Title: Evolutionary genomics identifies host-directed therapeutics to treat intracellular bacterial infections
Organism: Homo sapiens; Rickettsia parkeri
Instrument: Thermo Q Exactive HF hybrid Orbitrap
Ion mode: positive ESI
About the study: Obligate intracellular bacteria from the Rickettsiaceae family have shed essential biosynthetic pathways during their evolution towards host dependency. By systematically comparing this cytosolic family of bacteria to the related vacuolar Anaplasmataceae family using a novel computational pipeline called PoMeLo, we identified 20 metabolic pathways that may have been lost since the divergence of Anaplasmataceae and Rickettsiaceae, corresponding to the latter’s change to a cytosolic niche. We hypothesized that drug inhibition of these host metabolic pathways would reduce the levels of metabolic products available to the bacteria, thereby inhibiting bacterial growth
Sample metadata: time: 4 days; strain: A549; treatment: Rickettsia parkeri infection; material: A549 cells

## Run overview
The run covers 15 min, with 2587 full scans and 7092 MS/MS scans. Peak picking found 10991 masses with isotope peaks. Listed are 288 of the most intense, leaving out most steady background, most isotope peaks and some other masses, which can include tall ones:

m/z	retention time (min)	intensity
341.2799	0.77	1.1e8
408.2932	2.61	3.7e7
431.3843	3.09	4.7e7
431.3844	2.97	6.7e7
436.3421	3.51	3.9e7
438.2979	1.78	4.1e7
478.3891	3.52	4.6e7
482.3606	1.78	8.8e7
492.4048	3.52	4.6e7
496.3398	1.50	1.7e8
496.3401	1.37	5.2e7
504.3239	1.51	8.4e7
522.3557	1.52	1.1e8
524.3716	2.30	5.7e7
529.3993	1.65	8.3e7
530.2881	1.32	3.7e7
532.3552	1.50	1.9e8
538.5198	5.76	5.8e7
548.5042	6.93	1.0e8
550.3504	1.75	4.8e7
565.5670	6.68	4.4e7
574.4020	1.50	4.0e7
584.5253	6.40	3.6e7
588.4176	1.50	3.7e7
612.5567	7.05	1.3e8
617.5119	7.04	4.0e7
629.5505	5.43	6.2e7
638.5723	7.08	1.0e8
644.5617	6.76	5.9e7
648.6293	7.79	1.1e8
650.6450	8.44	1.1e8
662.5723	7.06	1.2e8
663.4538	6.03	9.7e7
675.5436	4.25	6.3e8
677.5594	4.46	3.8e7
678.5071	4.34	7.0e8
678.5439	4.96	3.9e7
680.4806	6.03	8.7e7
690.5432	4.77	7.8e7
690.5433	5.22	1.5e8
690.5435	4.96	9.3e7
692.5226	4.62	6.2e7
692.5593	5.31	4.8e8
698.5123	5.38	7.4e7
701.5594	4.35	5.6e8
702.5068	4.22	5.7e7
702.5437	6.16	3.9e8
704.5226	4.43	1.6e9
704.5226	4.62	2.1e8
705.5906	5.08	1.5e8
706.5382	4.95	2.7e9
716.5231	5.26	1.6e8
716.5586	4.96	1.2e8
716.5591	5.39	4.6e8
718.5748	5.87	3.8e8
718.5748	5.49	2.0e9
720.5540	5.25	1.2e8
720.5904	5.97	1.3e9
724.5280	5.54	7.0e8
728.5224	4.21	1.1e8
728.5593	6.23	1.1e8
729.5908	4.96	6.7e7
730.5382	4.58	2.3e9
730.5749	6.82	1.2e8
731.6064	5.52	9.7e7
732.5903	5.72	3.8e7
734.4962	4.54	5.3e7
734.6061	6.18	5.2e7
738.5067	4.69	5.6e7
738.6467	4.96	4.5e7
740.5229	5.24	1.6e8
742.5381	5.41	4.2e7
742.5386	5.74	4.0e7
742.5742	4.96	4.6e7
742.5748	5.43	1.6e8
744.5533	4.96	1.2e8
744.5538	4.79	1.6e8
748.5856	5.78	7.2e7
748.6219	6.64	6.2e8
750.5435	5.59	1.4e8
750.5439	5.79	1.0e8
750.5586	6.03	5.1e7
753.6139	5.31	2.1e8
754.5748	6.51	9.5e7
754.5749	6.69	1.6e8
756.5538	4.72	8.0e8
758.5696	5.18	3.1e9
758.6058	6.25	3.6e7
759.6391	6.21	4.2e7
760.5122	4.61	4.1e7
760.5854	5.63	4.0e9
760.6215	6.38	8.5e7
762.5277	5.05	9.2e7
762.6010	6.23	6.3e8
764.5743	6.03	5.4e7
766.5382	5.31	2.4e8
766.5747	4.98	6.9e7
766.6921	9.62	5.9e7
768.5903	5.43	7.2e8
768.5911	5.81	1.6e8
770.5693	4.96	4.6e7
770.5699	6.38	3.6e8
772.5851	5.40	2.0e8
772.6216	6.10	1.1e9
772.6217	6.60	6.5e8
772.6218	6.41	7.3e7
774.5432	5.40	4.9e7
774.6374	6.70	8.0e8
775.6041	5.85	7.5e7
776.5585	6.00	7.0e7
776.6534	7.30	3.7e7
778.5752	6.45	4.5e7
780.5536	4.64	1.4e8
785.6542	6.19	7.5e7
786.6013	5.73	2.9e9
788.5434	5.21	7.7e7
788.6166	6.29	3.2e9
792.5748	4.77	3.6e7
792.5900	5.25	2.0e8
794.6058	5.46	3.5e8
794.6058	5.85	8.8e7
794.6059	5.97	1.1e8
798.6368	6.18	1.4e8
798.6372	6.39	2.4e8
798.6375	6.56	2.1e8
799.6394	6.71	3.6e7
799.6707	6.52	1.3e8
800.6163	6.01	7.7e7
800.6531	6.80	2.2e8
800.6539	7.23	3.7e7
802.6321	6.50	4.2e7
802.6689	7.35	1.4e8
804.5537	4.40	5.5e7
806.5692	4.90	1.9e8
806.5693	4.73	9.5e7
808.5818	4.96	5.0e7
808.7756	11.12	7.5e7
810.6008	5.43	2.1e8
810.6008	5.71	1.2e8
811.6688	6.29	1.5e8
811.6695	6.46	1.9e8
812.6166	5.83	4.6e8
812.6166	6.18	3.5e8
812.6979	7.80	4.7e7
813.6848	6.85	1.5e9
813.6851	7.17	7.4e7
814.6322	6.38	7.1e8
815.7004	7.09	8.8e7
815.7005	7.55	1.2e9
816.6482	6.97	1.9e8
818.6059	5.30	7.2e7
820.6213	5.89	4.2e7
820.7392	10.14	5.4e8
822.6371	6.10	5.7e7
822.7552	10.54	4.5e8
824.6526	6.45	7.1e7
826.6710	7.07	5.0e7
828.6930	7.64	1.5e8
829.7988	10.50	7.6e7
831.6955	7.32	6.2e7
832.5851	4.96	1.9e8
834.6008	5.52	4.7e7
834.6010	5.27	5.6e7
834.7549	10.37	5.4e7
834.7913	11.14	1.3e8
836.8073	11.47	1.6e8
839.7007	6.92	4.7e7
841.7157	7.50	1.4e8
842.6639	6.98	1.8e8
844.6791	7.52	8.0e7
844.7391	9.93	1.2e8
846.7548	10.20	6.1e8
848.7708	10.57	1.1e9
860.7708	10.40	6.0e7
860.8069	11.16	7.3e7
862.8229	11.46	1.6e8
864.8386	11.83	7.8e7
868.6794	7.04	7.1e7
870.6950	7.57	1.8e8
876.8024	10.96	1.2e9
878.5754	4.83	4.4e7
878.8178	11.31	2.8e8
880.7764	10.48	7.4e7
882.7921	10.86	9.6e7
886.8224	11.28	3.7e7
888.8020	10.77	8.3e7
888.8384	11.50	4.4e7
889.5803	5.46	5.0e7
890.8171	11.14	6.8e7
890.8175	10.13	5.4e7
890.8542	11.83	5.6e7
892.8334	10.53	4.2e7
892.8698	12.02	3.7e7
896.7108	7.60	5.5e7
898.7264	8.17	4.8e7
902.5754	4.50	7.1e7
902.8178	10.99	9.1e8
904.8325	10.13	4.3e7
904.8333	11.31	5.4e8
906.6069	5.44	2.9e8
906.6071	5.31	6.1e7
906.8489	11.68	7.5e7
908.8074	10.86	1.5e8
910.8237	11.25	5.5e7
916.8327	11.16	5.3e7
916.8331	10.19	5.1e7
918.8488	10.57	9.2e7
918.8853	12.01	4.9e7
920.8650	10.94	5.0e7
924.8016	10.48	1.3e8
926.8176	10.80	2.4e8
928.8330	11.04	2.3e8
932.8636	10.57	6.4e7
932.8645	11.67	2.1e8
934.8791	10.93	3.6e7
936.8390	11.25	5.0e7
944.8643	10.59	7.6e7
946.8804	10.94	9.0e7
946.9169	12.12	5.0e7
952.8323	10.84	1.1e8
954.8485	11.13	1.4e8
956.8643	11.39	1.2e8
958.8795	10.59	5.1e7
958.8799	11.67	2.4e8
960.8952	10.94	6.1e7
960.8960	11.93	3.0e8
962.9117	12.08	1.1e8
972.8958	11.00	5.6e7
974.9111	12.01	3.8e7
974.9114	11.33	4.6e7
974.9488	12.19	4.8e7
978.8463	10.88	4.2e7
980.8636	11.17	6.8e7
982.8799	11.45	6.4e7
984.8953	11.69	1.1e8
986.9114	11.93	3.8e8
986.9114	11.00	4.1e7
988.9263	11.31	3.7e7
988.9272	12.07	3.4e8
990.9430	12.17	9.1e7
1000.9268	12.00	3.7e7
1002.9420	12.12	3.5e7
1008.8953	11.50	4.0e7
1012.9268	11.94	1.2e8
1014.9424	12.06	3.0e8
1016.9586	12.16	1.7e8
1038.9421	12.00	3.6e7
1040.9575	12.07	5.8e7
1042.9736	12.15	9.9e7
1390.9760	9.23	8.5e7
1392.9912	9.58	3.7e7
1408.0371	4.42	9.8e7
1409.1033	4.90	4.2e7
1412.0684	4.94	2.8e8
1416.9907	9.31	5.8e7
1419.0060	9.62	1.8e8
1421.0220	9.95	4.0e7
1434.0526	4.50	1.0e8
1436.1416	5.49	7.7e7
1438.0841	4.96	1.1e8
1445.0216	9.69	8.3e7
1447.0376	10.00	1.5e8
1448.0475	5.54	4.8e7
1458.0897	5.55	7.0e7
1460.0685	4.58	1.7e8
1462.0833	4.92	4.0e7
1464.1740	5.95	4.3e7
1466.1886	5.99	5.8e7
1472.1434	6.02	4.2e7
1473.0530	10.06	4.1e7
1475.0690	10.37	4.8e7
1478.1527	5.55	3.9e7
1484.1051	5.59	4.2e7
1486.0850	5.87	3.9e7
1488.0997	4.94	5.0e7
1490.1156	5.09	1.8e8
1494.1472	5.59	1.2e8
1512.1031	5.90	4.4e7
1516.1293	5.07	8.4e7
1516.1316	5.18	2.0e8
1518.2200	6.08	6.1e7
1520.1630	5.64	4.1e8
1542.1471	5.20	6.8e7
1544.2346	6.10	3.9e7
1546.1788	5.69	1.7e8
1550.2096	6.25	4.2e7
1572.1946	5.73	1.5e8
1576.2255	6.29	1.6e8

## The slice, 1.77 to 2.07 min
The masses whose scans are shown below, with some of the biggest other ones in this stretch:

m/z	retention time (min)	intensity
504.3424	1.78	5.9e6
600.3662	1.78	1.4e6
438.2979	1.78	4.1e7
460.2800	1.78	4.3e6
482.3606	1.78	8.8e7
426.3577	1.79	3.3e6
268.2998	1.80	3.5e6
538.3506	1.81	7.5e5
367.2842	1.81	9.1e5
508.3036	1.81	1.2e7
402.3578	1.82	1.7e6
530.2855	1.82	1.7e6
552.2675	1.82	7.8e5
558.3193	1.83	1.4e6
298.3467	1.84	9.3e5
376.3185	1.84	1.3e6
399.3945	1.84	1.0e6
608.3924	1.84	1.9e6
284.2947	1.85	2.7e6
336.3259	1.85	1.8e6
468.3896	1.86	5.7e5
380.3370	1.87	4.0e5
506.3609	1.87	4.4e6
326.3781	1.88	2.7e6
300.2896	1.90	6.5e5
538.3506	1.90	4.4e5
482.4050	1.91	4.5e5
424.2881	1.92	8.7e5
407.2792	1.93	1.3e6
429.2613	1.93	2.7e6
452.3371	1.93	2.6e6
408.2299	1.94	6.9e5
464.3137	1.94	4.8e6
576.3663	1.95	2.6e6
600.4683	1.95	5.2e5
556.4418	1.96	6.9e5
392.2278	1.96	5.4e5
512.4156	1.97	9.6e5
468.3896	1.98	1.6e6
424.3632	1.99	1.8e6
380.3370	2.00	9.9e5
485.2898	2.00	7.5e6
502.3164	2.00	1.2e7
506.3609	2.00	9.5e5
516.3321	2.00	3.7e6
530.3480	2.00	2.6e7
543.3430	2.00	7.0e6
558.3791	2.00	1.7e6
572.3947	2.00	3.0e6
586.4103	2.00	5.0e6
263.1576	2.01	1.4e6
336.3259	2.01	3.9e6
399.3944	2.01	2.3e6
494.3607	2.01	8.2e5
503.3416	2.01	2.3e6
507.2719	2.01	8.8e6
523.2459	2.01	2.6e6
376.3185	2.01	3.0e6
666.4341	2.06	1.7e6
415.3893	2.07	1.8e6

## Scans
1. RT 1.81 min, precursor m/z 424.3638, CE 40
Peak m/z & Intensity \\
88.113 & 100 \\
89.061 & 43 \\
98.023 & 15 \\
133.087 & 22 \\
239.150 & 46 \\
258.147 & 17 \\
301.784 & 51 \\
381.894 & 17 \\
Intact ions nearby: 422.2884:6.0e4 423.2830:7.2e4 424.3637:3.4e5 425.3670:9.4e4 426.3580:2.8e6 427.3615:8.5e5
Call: Tentative composition C22H50NO6+.
Assigned peaks: 239.150: C10H23O6+

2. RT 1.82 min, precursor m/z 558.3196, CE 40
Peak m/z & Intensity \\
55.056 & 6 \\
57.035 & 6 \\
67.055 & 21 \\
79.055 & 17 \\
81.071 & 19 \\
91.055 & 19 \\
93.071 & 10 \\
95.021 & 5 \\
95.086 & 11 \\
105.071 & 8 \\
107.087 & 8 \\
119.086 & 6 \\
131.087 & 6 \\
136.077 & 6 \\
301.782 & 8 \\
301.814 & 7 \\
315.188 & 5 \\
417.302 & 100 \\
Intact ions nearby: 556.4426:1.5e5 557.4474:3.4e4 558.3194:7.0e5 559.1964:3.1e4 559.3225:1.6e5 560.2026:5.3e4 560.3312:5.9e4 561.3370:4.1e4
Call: Composition C28H49NO8P+; not identified further.
Assigned peaks: 417.302: C26H41O4+; 136.077: C8H10NO+; 131.087: C10H11+; 119.086: C9H11+; 107.087: C8H11+; 105.071: C8H9+; 95.086: C7H11+; 93.071: C7H9+; 91.055: C7H7+; 81.071: C6H9+; 79.055: C6H7+; 67.055: C5H7+; 57.035: C3H5O+

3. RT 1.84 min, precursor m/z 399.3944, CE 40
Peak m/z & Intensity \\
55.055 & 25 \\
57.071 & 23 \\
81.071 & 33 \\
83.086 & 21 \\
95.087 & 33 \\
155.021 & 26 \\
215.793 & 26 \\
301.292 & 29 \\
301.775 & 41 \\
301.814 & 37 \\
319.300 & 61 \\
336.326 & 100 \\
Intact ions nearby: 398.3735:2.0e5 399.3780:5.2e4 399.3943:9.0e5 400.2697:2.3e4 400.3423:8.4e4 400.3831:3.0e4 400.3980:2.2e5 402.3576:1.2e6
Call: Low-mass fragments fit 95.087 C7H11+, 83.086 C6H11+, 81.071 C6H9+, 55.055 C4H7+.

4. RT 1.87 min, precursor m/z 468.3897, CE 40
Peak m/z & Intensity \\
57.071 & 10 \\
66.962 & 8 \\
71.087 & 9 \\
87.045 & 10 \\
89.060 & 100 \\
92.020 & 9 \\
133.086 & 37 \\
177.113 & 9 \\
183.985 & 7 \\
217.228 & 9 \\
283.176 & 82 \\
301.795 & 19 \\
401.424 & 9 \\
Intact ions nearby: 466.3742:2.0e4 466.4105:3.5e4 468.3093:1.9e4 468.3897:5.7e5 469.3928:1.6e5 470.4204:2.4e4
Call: C24H54NO7+; most likely C24H50O7 as [M+NH4]+. No structure assigned. A better scan would help confirm this.
Assigned peaks: 87.045: C4H7O2+; 71.087: C5H11+; 57.071: C4H9+
Ranked candidates for C24H50O7 [M+NH4]+: Hexaethylene glycol monododecyl ether, CCCCCCCCCCCCOCCOCCOCCOCCOCCOCCO: 0.10; CCCCCCCCCCC(C)OCCOCCOCCOCCOCCOCCO (in silico): 0.07; CC(C)CC(C)CC(CC(C)C)OCCOCCOCCOCCOCCOCCO: 0.03; not listed: 0.80

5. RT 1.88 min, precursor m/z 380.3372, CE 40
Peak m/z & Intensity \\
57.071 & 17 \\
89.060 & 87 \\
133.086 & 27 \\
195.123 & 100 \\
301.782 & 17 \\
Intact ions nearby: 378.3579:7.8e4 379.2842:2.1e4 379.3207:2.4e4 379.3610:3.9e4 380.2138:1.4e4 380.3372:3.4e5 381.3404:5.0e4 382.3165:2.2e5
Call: Tentatively 3,6,9,12-Tetraoxatetracosan-1-ol, CCCCCCCCCCCCOCCOCCOCCOCCO or a related isomer (C20H42O5, [M+NH4]+).
Assigned peaks: 195.123: C8H19O5+; 57.071: C4H9+

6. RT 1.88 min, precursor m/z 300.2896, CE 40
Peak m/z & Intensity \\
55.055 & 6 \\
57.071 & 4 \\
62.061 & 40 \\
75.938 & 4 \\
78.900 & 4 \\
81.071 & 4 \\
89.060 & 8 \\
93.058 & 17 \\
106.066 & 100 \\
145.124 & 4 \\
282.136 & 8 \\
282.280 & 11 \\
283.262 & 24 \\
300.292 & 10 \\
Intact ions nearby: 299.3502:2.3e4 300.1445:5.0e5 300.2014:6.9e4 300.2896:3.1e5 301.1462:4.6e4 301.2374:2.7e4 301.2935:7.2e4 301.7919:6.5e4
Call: Composition C18H38NO2+; not identified further. The spectrum may be mixed.

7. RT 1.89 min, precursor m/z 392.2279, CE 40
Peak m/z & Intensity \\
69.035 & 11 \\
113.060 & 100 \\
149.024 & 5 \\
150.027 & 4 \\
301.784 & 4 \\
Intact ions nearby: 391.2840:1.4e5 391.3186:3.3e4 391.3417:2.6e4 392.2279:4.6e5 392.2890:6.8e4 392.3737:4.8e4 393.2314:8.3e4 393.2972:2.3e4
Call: Tentatively C=C(C)C(=O)OCCOCCOCCOCCOCCOC(=O)C(=C)C (C18H30O8, [M+NH4]+).
Assigned peaks: 149.024: C8H5O3+; 113.060: C6H9O2+; 69.035: C4H5O+
Ranked candidates for C18H30O8 [M+NH4]+: C=C(C)C(=O)OCCOCCOCCOCCOCCOC(=O)C(=C)C: 0.68; not listed: 0.32

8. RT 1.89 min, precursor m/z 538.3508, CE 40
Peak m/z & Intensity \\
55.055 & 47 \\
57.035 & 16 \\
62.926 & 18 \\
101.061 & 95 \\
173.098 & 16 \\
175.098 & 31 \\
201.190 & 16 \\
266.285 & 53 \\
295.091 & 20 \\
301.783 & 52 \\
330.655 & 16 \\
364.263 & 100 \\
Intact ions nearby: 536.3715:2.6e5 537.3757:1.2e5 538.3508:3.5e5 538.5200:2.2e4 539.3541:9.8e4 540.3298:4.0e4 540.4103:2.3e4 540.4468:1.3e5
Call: Tentatively the lipid PE O-21:1;O (C26H52NO8P, [M+H]+).
Assigned peaks: 364.263: C18H39NO4P+; 266.285: C18H36N+; 175.098: C8H15O4+; 173.098: C12H13O+; 101.061: C5H9O2+; 57.035: C3H5O+; 55.055: C4H7+

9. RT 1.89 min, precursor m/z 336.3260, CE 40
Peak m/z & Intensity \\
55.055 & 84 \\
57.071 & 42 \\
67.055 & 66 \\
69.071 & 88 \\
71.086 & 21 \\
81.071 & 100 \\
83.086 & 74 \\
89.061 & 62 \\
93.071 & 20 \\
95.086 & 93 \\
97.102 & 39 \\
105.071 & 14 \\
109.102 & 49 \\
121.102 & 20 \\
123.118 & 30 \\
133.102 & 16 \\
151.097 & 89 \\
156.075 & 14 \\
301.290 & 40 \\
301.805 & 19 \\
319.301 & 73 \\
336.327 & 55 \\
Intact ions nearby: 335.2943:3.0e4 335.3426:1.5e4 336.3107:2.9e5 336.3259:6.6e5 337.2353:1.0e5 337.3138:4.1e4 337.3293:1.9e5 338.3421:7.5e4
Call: Tentatively the lipid FA 22:2 amide (C22H41NO, [M+H]+).
Assigned peaks: 336.327: C22H42NO+ (precursor); 319.301: C22H39O+ loss of NH3; 301.290: C22H37+ loss of H2O + NH3; 133.102: C10H13+; 123.118: C9H15+; 121.102: C9H13+; 109.102: C8H13+; 105.071: C8H9+; 97.102: C7H13+; 95.086: C7H11+; 93.071: C7H9+; 83.086: C6H11+; 81.071: C6H9+; 71.086: C5H11+; 69.071: C5H9+; 67.055: C5H7+; 57.071: C4H9+; 55.055: C4H7+

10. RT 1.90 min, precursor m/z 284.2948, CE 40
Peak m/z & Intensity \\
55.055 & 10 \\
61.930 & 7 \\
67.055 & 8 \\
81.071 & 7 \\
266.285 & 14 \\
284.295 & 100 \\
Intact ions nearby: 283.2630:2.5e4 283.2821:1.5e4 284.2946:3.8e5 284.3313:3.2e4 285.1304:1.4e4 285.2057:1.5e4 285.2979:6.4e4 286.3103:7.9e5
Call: Composition C18H38NO+; not identified further.
Assigned peaks: 284.295: C18H38NO+ (precursor); 81.071: C6H9+; 67.055: C5H7+; 55.055: C4H7+

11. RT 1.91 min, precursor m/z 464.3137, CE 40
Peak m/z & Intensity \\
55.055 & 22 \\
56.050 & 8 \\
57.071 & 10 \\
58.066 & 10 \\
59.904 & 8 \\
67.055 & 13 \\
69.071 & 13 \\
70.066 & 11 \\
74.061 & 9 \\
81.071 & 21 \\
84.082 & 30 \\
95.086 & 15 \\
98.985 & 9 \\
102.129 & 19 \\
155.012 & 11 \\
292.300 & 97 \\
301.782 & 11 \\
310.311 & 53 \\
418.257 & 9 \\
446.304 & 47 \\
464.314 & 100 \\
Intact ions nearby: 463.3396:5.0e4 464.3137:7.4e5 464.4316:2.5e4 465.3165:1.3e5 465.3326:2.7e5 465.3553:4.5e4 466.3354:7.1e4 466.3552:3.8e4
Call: C23H47NO6P+; most likely C23H46NO6P as [M+H]+. No structure assigned.
Assigned peaks: 464.314: C23H47NO6P+ (precursor); 446.304: C23H45NO5P+ loss of H2O; 155.012: C3H8O5P+; 102.129: C6H16N+; 98.985: H4O4P+; 95.086: C7H11+; 84.082: C5H10N+; 81.071: C6H9+; 74.061: C3H8NO+; 70.066: C4H8N+; 69.071: C5H9+; 67.055: C5H7+; 58.066: C3H8N+; 57.071: C4H9+; 56.050: C3H6N+; 55.055: C4H7+
Ranked candidates for C23H46NO6P [M+H]+: CCCCCC=CCC=CCCCCCCCCNCCOP(=O)(O)OCC(O)CO (in silico): 0.13; not listed: 0.87

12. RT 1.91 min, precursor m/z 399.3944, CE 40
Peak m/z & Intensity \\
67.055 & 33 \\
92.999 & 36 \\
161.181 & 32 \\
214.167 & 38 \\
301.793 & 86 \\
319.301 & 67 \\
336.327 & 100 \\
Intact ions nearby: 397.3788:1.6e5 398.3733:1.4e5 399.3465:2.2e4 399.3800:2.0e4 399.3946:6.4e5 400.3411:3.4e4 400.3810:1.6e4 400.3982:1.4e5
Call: Tentative composition C24H51N2O2+. A better scan would help confirm this. Much of the strong signal is not assigned to this ion.

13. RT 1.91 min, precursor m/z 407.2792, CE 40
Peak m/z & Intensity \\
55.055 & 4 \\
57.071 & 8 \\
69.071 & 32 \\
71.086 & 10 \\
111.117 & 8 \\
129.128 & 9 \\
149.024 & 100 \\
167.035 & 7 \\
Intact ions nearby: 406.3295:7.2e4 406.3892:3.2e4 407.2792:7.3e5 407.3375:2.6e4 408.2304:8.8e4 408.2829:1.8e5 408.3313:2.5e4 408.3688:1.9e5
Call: C24H39O5+; most likely C24H38O5 as [M+H]+. No structure assigned.
Assigned peaks: 167.035: C8H7O4+; 149.024: C8H5O3+; 129.128: C8H17O+; 111.117: C8H15+; 71.086: C5H11+; 69.071: C5H9+; 57.071: C4H9+

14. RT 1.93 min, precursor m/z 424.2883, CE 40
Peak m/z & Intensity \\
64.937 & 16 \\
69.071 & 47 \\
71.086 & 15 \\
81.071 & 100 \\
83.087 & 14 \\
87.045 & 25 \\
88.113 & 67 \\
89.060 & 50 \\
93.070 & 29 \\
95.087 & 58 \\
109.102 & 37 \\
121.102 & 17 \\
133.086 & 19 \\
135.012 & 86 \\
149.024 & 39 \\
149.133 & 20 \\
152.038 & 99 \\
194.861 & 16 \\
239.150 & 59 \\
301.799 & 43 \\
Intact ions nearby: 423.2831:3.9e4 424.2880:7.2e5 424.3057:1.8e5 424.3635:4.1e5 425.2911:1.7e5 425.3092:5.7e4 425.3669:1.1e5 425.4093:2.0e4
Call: Low-mass fragments fit 121.102 C9H13+, 109.102 C8H13+, 95.087 C7H11+, 93.070 C7H9+, 89.060 C4H9O2+, 88.113 C5H14N+, 87.045 C4H7O2+, 83.087 C6H11+, 81.071 C6H9+, 71.086 C5H11+, 69.071 C5H9+.

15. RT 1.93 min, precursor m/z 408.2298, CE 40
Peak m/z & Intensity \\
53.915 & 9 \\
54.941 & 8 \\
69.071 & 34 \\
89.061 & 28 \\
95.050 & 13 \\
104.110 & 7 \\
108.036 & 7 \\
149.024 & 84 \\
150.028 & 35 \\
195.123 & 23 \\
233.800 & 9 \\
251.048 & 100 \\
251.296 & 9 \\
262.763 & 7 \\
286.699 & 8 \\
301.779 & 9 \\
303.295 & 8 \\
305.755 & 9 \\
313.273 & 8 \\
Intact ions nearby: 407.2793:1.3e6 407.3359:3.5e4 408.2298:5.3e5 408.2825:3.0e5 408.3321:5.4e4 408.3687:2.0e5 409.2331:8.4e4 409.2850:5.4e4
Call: Low-mass fragments fit 95.050 C6H7O+, 89.061 C4H9O2+. The spectrum may be mixed.

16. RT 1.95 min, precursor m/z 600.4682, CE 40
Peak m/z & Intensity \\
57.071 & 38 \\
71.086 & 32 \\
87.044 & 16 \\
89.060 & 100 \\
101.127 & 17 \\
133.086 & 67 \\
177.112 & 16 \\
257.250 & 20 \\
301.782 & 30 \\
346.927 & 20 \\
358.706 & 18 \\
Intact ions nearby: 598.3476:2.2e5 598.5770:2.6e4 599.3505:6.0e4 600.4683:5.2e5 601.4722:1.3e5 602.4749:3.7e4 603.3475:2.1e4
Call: [M+NH4]+ of C30H62O10. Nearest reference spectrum Polidocanol, CCCCCCCCCCCCOCCOCCOCCOCCOCCOCCOCCOCCOCCO; the fit is partial, so an isomer is as likely. Chain, branch and double-bond positions are not determined.
Assigned peaks: 257.250: C16H33O2+; 133.086: C6H13O3+; 89.060: C4H9O2+; 71.086: C5H11+; 57.071: C4H9+

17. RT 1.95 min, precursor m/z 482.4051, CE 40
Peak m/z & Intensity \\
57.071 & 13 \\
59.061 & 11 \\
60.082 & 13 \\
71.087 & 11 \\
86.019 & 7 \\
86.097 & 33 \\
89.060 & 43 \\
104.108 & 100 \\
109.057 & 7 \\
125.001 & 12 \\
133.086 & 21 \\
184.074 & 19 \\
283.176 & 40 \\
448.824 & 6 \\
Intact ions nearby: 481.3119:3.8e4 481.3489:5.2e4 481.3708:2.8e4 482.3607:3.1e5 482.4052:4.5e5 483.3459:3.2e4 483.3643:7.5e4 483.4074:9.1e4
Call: Tentative composition C25H56NO7+.
Assigned peaks: 71.087: C5H11+; 57.071: C4H9+

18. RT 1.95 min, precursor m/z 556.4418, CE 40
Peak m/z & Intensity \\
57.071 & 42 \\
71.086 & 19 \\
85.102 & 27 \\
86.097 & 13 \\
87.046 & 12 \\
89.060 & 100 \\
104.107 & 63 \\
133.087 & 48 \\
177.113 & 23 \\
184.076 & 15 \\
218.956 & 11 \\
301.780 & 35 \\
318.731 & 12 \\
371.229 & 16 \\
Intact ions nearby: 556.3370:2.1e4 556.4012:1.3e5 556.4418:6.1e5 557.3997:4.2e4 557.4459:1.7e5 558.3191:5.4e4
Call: Composition C28H62NO9+; not identified further.
Assigned peaks: 177.113: C8H17O4+; 133.087: C6H13O3+; 89.060: C4H9O2+; 87.046: C4H7O2+; 85.102: C6H13+; 71.086: C5H11+; 57.071: C4H9+

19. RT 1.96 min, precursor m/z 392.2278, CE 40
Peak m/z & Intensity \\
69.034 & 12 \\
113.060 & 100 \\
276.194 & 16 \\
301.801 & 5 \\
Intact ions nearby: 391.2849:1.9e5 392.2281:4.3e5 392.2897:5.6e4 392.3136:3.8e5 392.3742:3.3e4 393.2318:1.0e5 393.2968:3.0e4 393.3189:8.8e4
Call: Tentatively C=C(C)C(=O)OCCOCCOCCOCCOCCOC(=O)C(=C)C or a related isomer (C18H30O8, [M+NH4]+). The spectrum may be mixed.
Assigned peaks: 113.060: C6H9O2+; 69.034: C4H5O+
Ranked candidates for C18H30O8 [M+NH4]+: C=C(C)C(=O)OCCOCCOCCOCCOCCOC(=O)C(=C)C: 0.37; not listed: 0.63

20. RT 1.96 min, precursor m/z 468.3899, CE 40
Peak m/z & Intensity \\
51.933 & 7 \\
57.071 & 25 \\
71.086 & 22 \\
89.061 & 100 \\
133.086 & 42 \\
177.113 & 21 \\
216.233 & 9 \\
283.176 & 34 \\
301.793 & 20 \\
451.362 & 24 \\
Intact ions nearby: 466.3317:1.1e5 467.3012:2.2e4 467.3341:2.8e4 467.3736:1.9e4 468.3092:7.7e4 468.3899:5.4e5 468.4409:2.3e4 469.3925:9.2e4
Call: C24H54NO7+; most likely C24H50O7 as [M+NH4]+. No structure assigned. Class: Organooxygen compounds.
Assigned peaks: 216.233: C13H30NO+; 71.086: C5H11+; 57.071: C4H9+
Ranked candidates for C24H50O7 [M+NH4]+: Hexaethylene glycol monododecyl ether, CCCCCCCCCCCCOCCOCCOCCOCCOCCOCCO: 0.55; not listed: 0.45

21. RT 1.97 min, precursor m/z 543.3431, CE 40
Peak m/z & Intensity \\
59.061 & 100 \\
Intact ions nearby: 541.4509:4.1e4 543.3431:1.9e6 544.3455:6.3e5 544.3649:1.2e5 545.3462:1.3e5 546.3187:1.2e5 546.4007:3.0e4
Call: Composition C31H47N2O6+; not identified further. This ion alone may not settle the call.
Assigned peaks: 59.061: C2H7N2+

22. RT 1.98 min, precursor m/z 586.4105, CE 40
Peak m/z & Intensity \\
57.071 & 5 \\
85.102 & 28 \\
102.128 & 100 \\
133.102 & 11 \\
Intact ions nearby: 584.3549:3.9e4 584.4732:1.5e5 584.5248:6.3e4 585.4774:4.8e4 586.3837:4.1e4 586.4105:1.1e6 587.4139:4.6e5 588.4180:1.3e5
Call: The ion is best explained as C35H56NO6+.
Assigned peaks: 133.102: C10H13+; 102.128: C6H16N+; 85.102: C6H13+; 57.071: C4H9+

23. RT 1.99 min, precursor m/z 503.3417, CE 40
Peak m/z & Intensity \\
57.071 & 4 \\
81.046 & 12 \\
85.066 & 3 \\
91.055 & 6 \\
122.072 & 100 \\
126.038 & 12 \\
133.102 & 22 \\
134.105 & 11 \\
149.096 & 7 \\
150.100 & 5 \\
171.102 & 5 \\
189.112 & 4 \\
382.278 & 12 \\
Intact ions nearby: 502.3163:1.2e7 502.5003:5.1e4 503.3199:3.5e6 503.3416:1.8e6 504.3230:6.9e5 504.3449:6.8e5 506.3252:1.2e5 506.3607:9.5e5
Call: C28H47N4O2S+; most likely C28H47N4O2S as [M]+. No structure assigned.
Assigned peaks: 149.096: C10H13O+; 133.102: C10H13+; 126.038: C6H8NS+; 122.072: C6H8N3+; 91.055: C7H7+; 81.046: C4H5N2+; 57.071: C4H9+
Ranked candidates for C28H47N4O2S [M]+: CCCCCCCCCCCCCCCC(=O)OCCc1sc[n+](Cc2cnc(C)nc2N)c1C (in silico): 0.12; CCCCCCCCCCCCCCCC(=O)Nc1nc(C)ncc1C[n+]1csc(CCO)c1C (in silico): 0.05; not listed: 0.83

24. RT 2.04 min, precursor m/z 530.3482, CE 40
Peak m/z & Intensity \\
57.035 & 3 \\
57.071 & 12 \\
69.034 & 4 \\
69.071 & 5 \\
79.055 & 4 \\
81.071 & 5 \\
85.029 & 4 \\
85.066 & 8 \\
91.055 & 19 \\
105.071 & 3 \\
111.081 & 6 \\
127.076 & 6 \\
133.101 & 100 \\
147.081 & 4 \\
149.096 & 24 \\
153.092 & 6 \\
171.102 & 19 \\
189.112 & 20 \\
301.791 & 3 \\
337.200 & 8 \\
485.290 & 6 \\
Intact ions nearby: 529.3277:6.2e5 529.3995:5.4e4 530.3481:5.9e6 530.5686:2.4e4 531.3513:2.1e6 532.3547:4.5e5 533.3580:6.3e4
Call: C31H48NO6+; most likely C31H44O6 as [M+NH4]+. No structure assigned.
Assigned peaks: 171.102: C9H15O3+; 153.092: C9H13O2+; 149.096: C10H13O+; 133.101: C10H13+; 127.076: C7H11O2+; 111.081: C7H11O+; 91.055: C7H7+; 85.066: C5H9O+; 81.071: C6H9+; 79.055: C6H7+; 69.071: C5H9+; 69.034: C4H5O+; 57.071: C4H9+

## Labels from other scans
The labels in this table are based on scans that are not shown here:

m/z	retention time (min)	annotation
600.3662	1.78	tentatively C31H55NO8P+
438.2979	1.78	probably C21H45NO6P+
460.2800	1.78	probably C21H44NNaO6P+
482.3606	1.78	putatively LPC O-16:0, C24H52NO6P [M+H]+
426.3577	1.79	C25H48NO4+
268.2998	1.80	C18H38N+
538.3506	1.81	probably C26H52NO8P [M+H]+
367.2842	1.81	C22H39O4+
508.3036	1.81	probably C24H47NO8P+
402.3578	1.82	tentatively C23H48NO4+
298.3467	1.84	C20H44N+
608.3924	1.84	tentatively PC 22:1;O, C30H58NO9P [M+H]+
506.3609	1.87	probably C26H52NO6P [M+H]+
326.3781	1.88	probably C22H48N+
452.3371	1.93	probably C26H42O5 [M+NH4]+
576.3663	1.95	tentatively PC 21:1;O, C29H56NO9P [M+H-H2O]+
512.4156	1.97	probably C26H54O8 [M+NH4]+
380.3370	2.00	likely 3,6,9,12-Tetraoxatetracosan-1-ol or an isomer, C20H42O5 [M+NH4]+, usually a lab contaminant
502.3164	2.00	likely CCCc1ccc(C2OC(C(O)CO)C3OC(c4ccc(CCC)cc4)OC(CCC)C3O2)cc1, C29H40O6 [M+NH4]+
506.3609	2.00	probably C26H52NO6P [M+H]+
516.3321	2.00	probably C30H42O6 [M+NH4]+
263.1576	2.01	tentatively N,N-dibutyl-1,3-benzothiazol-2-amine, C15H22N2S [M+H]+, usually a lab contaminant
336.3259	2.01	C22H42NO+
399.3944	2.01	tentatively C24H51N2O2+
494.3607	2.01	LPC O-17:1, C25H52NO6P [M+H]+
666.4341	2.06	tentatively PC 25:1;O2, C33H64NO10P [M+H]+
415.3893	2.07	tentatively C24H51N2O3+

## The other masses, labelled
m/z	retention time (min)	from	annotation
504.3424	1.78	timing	probably [M+Na]+ of the molecule that gives 482.3606 (putatively LPC O-16:0)
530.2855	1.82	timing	probably [M+Na]+ of the molecule that gives 508.3036 (C24H46NO8P)
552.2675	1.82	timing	probably [M+2Na-H]+ of the molecule that gives 508.3036 (C24H46NO8P)
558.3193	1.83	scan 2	C28H49NO8P+
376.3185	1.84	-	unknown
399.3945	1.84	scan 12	tentatively C24H51N2O2+ (the spectrum may be mixed)
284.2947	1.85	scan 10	C18H38NO+
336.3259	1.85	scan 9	tentatively FA 22:2 amide, C22H41NO [M+H]+, usually a lab contaminant
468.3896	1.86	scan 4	probably C24H50O7 [M+NH4]+
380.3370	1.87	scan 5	tentatively 3,6,9,12-Tetraoxatetracosan-1-ol or an isomer, C20H42O5 [M+NH4]+, usually a lab contaminant
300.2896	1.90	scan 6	probably C18H38NO2+ (the spectrum may be mixed)
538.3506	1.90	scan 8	tentatively PE O-21:1;O, C26H52NO8P [M+H]+
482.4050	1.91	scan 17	tentatively C25H56NO7+
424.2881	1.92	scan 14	unknown
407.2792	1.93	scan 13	probably C24H38O5 [M+H]+
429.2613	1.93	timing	probably [M+Na]+ of the molecule that gives 407.2792 (C24H38O5)
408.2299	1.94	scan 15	unknown
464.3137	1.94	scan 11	probably C23H46NO6P [M+H]+
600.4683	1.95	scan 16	tentatively Polidocanol or an isomer, C30H62O10 [M+NH4]+, usually a lab contaminant
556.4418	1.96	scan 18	C28H62NO9+
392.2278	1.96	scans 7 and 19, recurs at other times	tentatively C=C(C)C(=O)OCCOCCOCCOCCOCCOC(=O)C(=C)C, C18H30O8 [M+NH4]+, usually a lab contaminant (perhaps background, or a peak's tail)
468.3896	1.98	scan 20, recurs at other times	probably C24H50O7 [M+NH4]+ (perhaps background, or a peak's tail)
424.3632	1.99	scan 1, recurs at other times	tentatively C22H50NO6+ (perhaps background, or a peak's tail)
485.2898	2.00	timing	probably [M+H]+ of the molecule that gives 502.3164 (C29H40O6)
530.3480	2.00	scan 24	probably C31H44O6 [M+NH4]+
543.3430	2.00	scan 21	probably C31H47N2O6+
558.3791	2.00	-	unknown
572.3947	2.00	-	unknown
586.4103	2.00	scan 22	C35H56NO6+
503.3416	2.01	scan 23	probably C28H47N4O2S [M]+
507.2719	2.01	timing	probably [M+Na]+ of the molecule that gives 502.3164 (C29H40O6)
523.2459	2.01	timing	probably [M+K]+ of the molecule that gives 502.3164 (C29H40O6)
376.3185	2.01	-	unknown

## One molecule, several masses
- At 1.78 min, 2 masses probably come from one molecule, putatively LPC O-16:0 (C24H52NO6P): 482.3606 [M+H]+ and 504.3424 [M+Na]+.
- At 1.81 min, 3 masses probably come from one molecule, C24H46NO8P: 508.3036 [M+H]+, 530.2855 [M+Na]+ and 552.2675 [M+2Na-H]+.
- At 1.93 min, 2 masses probably come from one molecule, C24H38O5: 407.2792 [M+H]+ and 429.2613 [M+Na]+.
- At 2.00 min, 4 masses probably come from one molecule, likely CCCc1ccc(C2OC(C(O)CO)C3OC(c4ccc(CCC)cc4)OC(CCC)C3O2)cc1 (C29H40O6): 502.3164 [M+NH4]+, 485.2898 [M+H]+, 507.2719 [M+Na]+ and 523.2459 [M+K]+.